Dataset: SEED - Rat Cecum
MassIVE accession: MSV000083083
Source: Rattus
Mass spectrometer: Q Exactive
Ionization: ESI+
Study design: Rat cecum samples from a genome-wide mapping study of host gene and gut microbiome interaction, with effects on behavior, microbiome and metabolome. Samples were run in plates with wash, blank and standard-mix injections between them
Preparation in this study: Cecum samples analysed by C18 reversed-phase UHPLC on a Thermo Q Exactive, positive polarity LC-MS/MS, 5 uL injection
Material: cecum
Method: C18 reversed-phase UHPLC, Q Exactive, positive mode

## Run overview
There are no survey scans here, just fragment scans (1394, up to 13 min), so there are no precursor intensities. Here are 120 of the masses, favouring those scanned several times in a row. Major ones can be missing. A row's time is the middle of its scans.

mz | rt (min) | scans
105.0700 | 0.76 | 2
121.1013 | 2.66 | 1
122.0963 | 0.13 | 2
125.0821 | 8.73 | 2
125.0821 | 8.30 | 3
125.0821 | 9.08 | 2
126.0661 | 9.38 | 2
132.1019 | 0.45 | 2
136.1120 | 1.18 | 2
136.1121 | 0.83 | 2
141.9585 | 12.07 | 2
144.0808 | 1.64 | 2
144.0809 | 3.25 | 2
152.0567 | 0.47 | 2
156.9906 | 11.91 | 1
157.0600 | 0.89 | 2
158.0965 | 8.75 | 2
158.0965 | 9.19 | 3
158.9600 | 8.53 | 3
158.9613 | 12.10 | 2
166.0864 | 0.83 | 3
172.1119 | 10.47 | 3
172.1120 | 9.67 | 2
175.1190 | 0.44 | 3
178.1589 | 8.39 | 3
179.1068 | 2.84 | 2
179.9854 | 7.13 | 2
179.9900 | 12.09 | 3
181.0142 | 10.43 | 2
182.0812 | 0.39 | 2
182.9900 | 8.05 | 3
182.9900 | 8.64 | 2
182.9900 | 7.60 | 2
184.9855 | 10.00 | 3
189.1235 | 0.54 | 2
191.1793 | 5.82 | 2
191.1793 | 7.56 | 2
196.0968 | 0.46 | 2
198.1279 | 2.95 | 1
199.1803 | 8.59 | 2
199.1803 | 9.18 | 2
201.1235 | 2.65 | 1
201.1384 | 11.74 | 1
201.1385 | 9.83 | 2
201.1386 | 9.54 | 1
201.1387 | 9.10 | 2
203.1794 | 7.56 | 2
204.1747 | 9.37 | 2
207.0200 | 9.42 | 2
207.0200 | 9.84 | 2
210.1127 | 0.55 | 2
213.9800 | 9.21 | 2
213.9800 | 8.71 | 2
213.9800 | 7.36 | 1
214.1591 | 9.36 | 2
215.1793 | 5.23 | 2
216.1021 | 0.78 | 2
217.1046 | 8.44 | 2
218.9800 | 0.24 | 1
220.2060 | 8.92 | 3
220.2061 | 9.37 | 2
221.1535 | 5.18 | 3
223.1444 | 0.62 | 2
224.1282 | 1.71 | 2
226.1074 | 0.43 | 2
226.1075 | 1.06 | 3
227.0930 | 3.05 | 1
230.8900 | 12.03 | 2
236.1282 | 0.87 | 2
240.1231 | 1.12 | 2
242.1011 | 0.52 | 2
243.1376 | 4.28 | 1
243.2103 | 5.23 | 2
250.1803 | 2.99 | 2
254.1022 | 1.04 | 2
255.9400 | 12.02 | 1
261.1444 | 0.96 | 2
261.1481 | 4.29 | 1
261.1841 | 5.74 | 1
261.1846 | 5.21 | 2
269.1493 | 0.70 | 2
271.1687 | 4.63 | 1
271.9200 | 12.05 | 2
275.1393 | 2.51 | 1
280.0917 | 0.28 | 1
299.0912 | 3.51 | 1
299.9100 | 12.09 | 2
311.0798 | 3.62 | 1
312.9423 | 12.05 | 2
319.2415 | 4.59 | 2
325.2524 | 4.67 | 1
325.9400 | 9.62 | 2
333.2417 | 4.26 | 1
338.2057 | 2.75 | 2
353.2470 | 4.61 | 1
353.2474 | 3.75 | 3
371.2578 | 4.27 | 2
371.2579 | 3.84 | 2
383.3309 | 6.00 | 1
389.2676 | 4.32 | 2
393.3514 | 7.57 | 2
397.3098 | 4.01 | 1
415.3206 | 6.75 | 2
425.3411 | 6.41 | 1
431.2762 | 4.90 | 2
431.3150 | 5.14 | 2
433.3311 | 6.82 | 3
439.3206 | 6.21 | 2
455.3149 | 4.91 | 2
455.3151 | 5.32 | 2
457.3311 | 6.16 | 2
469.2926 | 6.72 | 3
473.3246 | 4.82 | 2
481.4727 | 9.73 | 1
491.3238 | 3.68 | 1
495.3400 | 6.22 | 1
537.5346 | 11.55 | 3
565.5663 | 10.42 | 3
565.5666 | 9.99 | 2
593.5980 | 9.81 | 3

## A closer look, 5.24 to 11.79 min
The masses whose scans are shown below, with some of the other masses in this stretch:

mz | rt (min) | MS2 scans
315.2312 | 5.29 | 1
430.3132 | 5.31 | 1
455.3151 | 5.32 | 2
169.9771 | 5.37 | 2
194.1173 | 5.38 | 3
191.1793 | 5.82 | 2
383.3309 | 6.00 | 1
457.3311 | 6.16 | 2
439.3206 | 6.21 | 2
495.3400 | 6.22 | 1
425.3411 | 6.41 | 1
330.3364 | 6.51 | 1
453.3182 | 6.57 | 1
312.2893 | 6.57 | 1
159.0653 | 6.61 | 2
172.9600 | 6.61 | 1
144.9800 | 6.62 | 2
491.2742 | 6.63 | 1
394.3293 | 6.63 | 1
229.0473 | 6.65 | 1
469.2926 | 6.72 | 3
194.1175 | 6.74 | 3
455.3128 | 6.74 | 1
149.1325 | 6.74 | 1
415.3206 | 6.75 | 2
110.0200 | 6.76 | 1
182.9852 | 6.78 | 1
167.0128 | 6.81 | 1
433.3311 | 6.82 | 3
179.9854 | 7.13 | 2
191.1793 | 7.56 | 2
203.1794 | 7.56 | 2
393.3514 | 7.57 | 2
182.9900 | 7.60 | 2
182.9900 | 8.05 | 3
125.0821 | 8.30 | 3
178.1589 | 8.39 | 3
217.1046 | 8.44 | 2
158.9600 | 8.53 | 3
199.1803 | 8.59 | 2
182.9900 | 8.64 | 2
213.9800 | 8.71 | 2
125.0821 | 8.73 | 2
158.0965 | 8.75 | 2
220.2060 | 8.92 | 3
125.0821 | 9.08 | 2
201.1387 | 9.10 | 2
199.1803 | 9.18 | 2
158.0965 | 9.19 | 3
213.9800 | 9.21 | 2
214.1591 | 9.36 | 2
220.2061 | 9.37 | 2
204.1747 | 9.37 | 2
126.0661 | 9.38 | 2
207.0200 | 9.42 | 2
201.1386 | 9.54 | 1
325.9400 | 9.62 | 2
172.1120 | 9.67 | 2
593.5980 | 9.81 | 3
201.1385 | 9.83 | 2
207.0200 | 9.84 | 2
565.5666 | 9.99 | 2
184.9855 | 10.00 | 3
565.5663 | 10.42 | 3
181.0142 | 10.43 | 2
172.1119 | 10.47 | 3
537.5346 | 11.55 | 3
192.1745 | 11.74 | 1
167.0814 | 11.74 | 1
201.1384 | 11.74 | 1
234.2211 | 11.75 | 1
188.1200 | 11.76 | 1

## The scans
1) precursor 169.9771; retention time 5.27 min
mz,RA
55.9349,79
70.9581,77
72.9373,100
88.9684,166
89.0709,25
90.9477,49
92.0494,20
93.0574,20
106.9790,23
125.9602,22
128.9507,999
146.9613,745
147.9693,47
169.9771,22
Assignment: Reads as inorganic or metal-containing ion. Confidence 0.80.

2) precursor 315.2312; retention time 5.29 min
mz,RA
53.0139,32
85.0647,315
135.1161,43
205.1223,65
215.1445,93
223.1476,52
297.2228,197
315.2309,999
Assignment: Tentatively Alfaxalone, CC(=O)C1CCC2C3CCC4CC(O)CCC4(C)C3C(=O)CC12C (C21H32O3, [M+H-H2O]+). Confidence 0.70. Likely class: Steroids and steroid derivatives. A better scan would help confirm this.
Possible structures (probability):
Alfaxalone, CC(=O)C1CCC2C3CCC4CC(O)CCC4(C)C3C(=O)CC12C as [M+H-H2O]+ (0.70)
5beta-pregn-11-ene-3,20-dione, CC(=O)C1CCC2C3CCC4CC(=O)CCC4(C)C3C=CC12C as [M+H]+ (0.06)
CC(=O)C1CCC2C3CC(=O)C4=CCCCC4(C)C3CCC12C as [M+H]+ (0.03)
CC(=O)C1CCC2C3CC4OC45CC(O)CCC5(C)C3CCC12C as [M+H-H2O]+ (0.03)
7alpha-hydroxypregnenolone, CC(=O)C1CCC2C3C(O)C=C4CC(O)CCC4(C)C3CCC12C as [M+H-H2O]+ (0.03)
something else (0.15)
Assigned peaks:
85.0647 C5H9O+
135.1161 C10H15+
205.1223 C13H17O2+
315.2309 C21H31O2+ precursor

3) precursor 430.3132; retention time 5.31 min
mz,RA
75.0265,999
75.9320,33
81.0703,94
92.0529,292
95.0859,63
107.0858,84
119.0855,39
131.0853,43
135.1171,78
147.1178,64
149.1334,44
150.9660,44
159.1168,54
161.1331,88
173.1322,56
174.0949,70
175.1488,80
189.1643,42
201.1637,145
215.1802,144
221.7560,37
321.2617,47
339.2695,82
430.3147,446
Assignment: Ion C27H44NOS+, likely [M+H-2H2O]+ of C27H47NO3S; structure open. Confidence 0.80.
Possible structures for C27H47NO3S [M+H-2H2O]+ (probability):
CSCCNC(=O)CCC(C)C1CCC2C3C(O)CC4CC(O)CCC4(C)C3CCC12C (0.24)
CSCCNC(=O)CCC(C)C1CCC2C3CC(O)C4CC(O)CCC4(C)C3CCC12C (in silico) (0.11)
CSCCNC(=O)CCC(C)C1CCC2C3CCC4CC(O)CCC4(C)C3CC(O)C12C (0.04)
something else (0.61)
Assigned peaks:
75.0265 C3H7S+
81.0703 C6H9+
92.0529 C3H10NS+
95.0859 C7H11+
107.0858 C8H11+
131.0853 C10H11+
135.1171 C10H15+
147.1178 C11H15+
149.1334 C11H17+
159.1168 C12H15+
161.1331 C12H17+
173.1322 C13H17+
174.0949 C8H16NOS+
175.1488 C13H19+
189.1643 C14H21+
201.1637 C15H21+
215.1802 C16H23+
321.2617 C21H37S+
339.2695 C24H35O+
430.3147 C27H44NOS+ precursor

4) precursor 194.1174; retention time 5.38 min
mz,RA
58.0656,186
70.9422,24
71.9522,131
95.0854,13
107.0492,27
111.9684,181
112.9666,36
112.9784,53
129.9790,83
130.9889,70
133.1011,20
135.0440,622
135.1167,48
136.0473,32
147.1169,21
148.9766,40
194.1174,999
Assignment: Ion C11H16NO2+, likely [M]+ of C11H16NO2; structure open. Confidence 0.80.
Possible structures for C11H16NO2 [M]+ (probability):
(4-carboxyphenyl)methyl-trimethylazanium, C[N+](C)(C)Cc1ccc(C(=O)O)cc1 (0.48)
(3-carboxyphenyl)methyl-trimethylazanium, C[N+](C)(C)Cc1cccc(C(=O)O)c1 (0.03)
something else (0.49)
Assigned peaks:
58.0656 C3H8N+
107.0492 C7H7O+
135.0440 C8H7O2+
135.1167 C10H15+
194.1174 C11H16NO2+ precursor

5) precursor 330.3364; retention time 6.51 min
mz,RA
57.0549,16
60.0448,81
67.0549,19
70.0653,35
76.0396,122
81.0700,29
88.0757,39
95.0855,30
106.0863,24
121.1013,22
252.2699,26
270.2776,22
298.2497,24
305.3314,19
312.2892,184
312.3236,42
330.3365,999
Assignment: Ion formula C20H44NO2+; adduct and structure open. Confidence 0.95.
Assigned peaks:
60.0448 C2H6NO+
67.0549 C5H7+
70.0653 C4H8N+
76.0396 C2H6NO2+
81.0700 C6H9+
88.0757 C4H10NO+
95.0855 C7H11+
106.0863 C4H12NO2+
121.1013 C9H13+
330.3365 C20H44NO2+ precursor

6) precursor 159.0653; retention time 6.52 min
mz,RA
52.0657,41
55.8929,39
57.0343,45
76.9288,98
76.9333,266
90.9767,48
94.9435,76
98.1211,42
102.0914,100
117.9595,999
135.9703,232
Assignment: Reads as inorganic or metal-containing ion. Confidence 0.80.

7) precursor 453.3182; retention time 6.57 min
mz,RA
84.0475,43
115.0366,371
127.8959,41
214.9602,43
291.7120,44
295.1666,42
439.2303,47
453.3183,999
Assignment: Ion C24H46NaO6+, likely [M+Na]+ of C24H46O6; structure open. A better scan would help confirm this. Confidence 0.92.
Assigned peaks:
115.0366 C3H8NaO3+
453.3183 C24H46NaO6+ precursor

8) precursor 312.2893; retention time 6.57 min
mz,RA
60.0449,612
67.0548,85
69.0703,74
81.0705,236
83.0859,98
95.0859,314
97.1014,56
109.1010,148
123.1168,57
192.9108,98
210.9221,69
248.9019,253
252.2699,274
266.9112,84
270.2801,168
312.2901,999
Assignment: Tentatively the lipid Cer 19:0;O2 (C19H39NO3, [M+H-H2O]+). Confidence 0.51.
Assigned peaks:
60.0449 C2H6NO+
67.0548 C5H7+
69.0703 C5H9+
81.0705 C6H9+
83.0859 C6H11+
95.0859 C7H11+
97.1014 C7H13+
109.1010 C8H13+
123.1168 C9H15+
270.2801 C17H36NO+
312.2901 C19H38NO2+ precursor

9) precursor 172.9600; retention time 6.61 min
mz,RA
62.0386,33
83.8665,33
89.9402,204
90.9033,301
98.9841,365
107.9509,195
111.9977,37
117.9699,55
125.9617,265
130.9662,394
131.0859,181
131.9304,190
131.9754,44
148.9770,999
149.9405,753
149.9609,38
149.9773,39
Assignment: Reads as inorganic or metal-containing ion. Confidence 0.80.

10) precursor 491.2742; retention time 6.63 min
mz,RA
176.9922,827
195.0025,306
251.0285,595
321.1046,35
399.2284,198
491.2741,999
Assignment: Probably LPG O-16:1, C22H45O8P, as [M+Na]+. Confidence 0.70.
Assigned peaks:
176.9922 C3H7NaO5P+
195.0025 C3H9NaO6P+
251.0285 C6H13NaO7P+
491.2741 C22H45NaO8P+ precursor

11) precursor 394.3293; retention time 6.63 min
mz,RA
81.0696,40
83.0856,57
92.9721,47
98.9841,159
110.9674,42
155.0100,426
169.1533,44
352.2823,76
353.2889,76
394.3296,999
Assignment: Precursor loses C3H6 to 352.2823. Fragments with one fitting formula: 83.0856 C6H11+, 81.0696 C6H9+. Formula: undetermined. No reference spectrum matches.

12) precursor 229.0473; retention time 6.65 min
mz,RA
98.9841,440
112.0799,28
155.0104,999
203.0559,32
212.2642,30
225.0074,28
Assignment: Best ion formula, uncertain: C6H14O7P+. Confidence 0.82.
Possible structures for C6H13O7P [M+H]+ (probability):
O=P1(OC(CO)CO)OCC(O)CO1 (0.10)
O=P1(OCC(O)CO)OCC(O)CO1 (0.04)
something else (0.86)
Assigned peaks:
98.9841 H4O4P+
155.0104 C3H8O5P+

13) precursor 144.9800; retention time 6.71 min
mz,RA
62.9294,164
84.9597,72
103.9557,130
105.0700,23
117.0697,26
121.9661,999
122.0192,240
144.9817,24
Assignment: Reads as inorganic or metal-containing ion. Confidence 0.80.

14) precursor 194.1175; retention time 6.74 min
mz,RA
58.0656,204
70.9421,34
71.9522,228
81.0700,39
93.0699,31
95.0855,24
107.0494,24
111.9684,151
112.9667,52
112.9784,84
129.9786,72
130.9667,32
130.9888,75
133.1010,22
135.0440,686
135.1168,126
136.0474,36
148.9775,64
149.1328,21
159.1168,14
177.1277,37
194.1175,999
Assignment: Ion C11H16NO2+, likely [M]+ of C11H16NO2; structure open. Confidence 0.79.
Possible structures for C11H16NO2 [M]+ (probability):
(4-carboxyphenyl)methyl-trimethylazanium, C[N+](C)(C)Cc1ccc(C(=O)O)cc1 (0.48)
(3-carboxyphenyl)methyl-trimethylazanium, C[N+](C)(C)Cc1cccc(C(=O)O)c1 (0.03)
something else (0.49)
Assigned peaks:
58.0656 C3H8N+
81.0700 C6H9+
93.0699 C7H9+
135.0440 C8H7O2+
135.1168 C10H15+
194.1175 C11H16NO2+ precursor

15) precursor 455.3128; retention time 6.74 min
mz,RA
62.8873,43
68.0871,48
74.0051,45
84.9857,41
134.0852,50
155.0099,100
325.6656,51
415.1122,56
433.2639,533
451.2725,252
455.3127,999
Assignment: Ion formula C27H44NaO4+; adduct and structure open. Another ion of the same compound would help confirm this.

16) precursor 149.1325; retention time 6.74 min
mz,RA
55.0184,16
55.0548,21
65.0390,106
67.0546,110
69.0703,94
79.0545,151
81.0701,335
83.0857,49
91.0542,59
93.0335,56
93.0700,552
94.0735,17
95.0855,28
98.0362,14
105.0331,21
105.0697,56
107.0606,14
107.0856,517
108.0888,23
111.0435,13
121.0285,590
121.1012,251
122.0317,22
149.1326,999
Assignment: Ion formula C11H17+; adduct and structure open. Confidence 1.00.
Assigned peaks:
65.0390 C5H5+
67.0546 C5H7+
69.0703 C5H9+
79.0545 C6H7+
81.0701 C6H9+
83.0857 C6H11+
91.0542 C7H7+
93.0700 C7H9+
95.0855 C7H11+
105.0697 C8H9+
107.0856 C8H11+
121.1012 C9H13+
149.1326 C11H17+ precursor

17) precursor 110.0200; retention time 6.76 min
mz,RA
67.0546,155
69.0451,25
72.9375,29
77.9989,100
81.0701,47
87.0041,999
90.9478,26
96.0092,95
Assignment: Reads as inorganic or metal-containing ion. A better scan would help confirm this. Confidence 0.90.

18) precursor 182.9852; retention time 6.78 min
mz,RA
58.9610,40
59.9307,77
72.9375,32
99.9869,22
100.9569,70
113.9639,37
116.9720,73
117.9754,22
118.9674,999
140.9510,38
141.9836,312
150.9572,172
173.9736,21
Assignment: Reads as inorganic or metal-containing ion. Confidence 0.80.

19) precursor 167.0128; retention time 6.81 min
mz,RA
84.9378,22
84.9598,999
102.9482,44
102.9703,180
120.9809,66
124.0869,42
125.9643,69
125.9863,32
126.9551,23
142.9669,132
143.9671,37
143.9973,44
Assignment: Reads as inorganic or metal-containing ion. Confidence 0.80.

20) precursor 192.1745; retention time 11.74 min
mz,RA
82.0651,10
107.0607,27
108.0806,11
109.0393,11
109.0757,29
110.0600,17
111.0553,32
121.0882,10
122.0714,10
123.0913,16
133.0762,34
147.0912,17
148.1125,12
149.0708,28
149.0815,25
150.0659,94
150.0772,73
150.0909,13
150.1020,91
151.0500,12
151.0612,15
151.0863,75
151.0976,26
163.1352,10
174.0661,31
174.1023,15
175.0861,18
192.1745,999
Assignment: Ion formula C13H22N+; adduct and structure open. A better scan would help confirm this.

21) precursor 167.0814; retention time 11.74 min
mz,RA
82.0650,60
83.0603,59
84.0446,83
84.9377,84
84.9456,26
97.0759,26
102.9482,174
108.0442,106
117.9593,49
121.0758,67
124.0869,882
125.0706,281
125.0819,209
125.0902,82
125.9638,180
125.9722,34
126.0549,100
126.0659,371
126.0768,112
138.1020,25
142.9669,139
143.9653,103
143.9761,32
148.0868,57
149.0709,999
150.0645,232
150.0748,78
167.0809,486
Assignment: Best ion formula, uncertain: C8H11N2O2+. The call may need more than this one scan.

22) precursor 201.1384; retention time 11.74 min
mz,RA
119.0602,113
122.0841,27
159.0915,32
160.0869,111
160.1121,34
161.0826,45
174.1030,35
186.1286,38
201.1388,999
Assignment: Best ion formula, uncertain: C13H17N2+.

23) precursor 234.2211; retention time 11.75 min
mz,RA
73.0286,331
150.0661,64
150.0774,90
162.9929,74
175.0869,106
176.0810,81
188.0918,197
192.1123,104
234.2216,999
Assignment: Formula: undetermined. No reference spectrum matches.

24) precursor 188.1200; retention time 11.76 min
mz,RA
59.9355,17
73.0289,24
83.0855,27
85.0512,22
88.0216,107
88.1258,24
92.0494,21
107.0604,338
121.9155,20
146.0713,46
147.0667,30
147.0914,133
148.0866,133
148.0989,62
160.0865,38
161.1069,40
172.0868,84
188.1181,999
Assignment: Fragments with one fitting formula: 172.0868 C10H10N3+, 146.0713 C8H8N3+, 107.0604 C6H7N2+, 92.0494 C6H6N+, 83.0855 C6H11+. Formula: undetermined. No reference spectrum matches.

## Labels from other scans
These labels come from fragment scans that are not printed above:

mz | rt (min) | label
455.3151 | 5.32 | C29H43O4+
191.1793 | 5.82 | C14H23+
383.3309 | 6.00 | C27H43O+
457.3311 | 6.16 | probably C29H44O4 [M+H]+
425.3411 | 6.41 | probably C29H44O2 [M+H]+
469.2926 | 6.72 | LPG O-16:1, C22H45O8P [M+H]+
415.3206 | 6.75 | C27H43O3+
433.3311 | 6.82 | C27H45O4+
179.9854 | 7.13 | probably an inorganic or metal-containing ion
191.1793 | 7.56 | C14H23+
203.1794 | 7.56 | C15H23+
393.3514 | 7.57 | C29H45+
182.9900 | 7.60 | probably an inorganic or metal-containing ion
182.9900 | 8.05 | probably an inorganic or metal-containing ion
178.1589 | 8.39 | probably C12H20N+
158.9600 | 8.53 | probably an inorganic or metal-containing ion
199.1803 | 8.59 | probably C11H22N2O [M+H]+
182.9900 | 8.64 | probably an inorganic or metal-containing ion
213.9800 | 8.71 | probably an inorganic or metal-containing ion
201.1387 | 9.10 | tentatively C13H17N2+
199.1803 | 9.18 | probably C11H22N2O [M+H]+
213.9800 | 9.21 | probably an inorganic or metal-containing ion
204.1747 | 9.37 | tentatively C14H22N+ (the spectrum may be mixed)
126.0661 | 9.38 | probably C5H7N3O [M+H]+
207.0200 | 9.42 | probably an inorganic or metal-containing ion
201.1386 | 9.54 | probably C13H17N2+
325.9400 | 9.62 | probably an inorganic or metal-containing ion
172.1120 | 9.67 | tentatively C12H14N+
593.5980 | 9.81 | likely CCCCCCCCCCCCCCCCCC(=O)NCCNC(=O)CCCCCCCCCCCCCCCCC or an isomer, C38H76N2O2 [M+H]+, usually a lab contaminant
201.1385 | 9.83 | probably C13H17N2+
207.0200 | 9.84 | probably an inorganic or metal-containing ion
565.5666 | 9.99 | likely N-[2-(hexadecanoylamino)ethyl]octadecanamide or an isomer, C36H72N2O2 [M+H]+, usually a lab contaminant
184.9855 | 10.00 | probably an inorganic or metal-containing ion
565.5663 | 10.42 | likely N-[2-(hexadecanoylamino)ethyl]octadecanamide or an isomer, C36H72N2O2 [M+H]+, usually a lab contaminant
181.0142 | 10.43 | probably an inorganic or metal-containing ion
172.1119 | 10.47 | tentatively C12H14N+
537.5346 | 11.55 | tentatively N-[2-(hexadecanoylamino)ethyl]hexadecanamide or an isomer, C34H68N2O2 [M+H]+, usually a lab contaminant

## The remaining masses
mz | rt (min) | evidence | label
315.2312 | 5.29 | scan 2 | tentatively Alfaxalone, C21H32O3 [M+H-H2O]+
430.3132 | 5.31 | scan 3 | probably C27H47NO3S [M+H-2H2O]+
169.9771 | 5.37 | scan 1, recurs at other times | probably an inorganic or metal-containing ion (perhaps background, or a peak's tail)
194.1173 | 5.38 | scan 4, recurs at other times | probably C11H16NO2 [M]+ (perhaps background, or a peak's tail)
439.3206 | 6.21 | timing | probably [M+H-H2O]+ of the molecule that gives 457.3311 (C29H44O4)
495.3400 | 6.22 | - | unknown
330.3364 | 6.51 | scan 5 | C20H44NO2+
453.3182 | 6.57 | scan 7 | probably C24H46O6 [M+Na]+
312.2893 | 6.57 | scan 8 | tentatively Cer 19:0;O2, C19H39NO3 [M+H-H2O]+
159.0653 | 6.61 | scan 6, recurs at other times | probably an inorganic or metal-containing ion (perhaps background, or a peak's tail)
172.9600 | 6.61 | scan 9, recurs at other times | probably an inorganic or metal-containing ion (perhaps background, or a peak's tail)
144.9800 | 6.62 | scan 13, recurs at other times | probably an inorganic or metal-containing ion (perhaps background, or a peak's tail)
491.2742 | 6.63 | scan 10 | likely LPG O-16:1, C22H45O8P [M+Na]+
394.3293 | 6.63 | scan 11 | unknown
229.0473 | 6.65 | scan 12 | tentatively C6H14O7P+
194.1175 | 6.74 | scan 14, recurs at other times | probably C11H16NO2 [M]+ (perhaps background, or a peak's tail)
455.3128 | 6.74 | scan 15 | probably C27H44NaO4+
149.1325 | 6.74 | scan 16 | C11H17+
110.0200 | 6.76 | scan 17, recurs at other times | probably an inorganic or metal-containing ion (perhaps background, or a peak's tail)
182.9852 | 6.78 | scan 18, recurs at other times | probably an inorganic or metal-containing ion (perhaps background, or a peak's tail)
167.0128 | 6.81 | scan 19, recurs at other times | probably an inorganic or metal-containing ion (perhaps background, or a peak's tail)
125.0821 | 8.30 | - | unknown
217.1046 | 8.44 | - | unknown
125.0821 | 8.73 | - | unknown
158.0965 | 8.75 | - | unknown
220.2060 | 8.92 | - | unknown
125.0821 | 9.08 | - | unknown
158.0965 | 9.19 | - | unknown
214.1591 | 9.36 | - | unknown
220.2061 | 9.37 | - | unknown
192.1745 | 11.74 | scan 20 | probably C13H22N+
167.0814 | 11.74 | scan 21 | tentatively C8H11N2O2+
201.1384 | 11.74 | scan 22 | tentatively C13H17N2+
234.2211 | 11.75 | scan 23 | unknown
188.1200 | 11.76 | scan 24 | unknown

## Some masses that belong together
- At 6.16 min, 2 masses probably come from one molecule, C29H44O4: 457.3311 [M+H]+ and 439.3206 [M+H-H2O]+.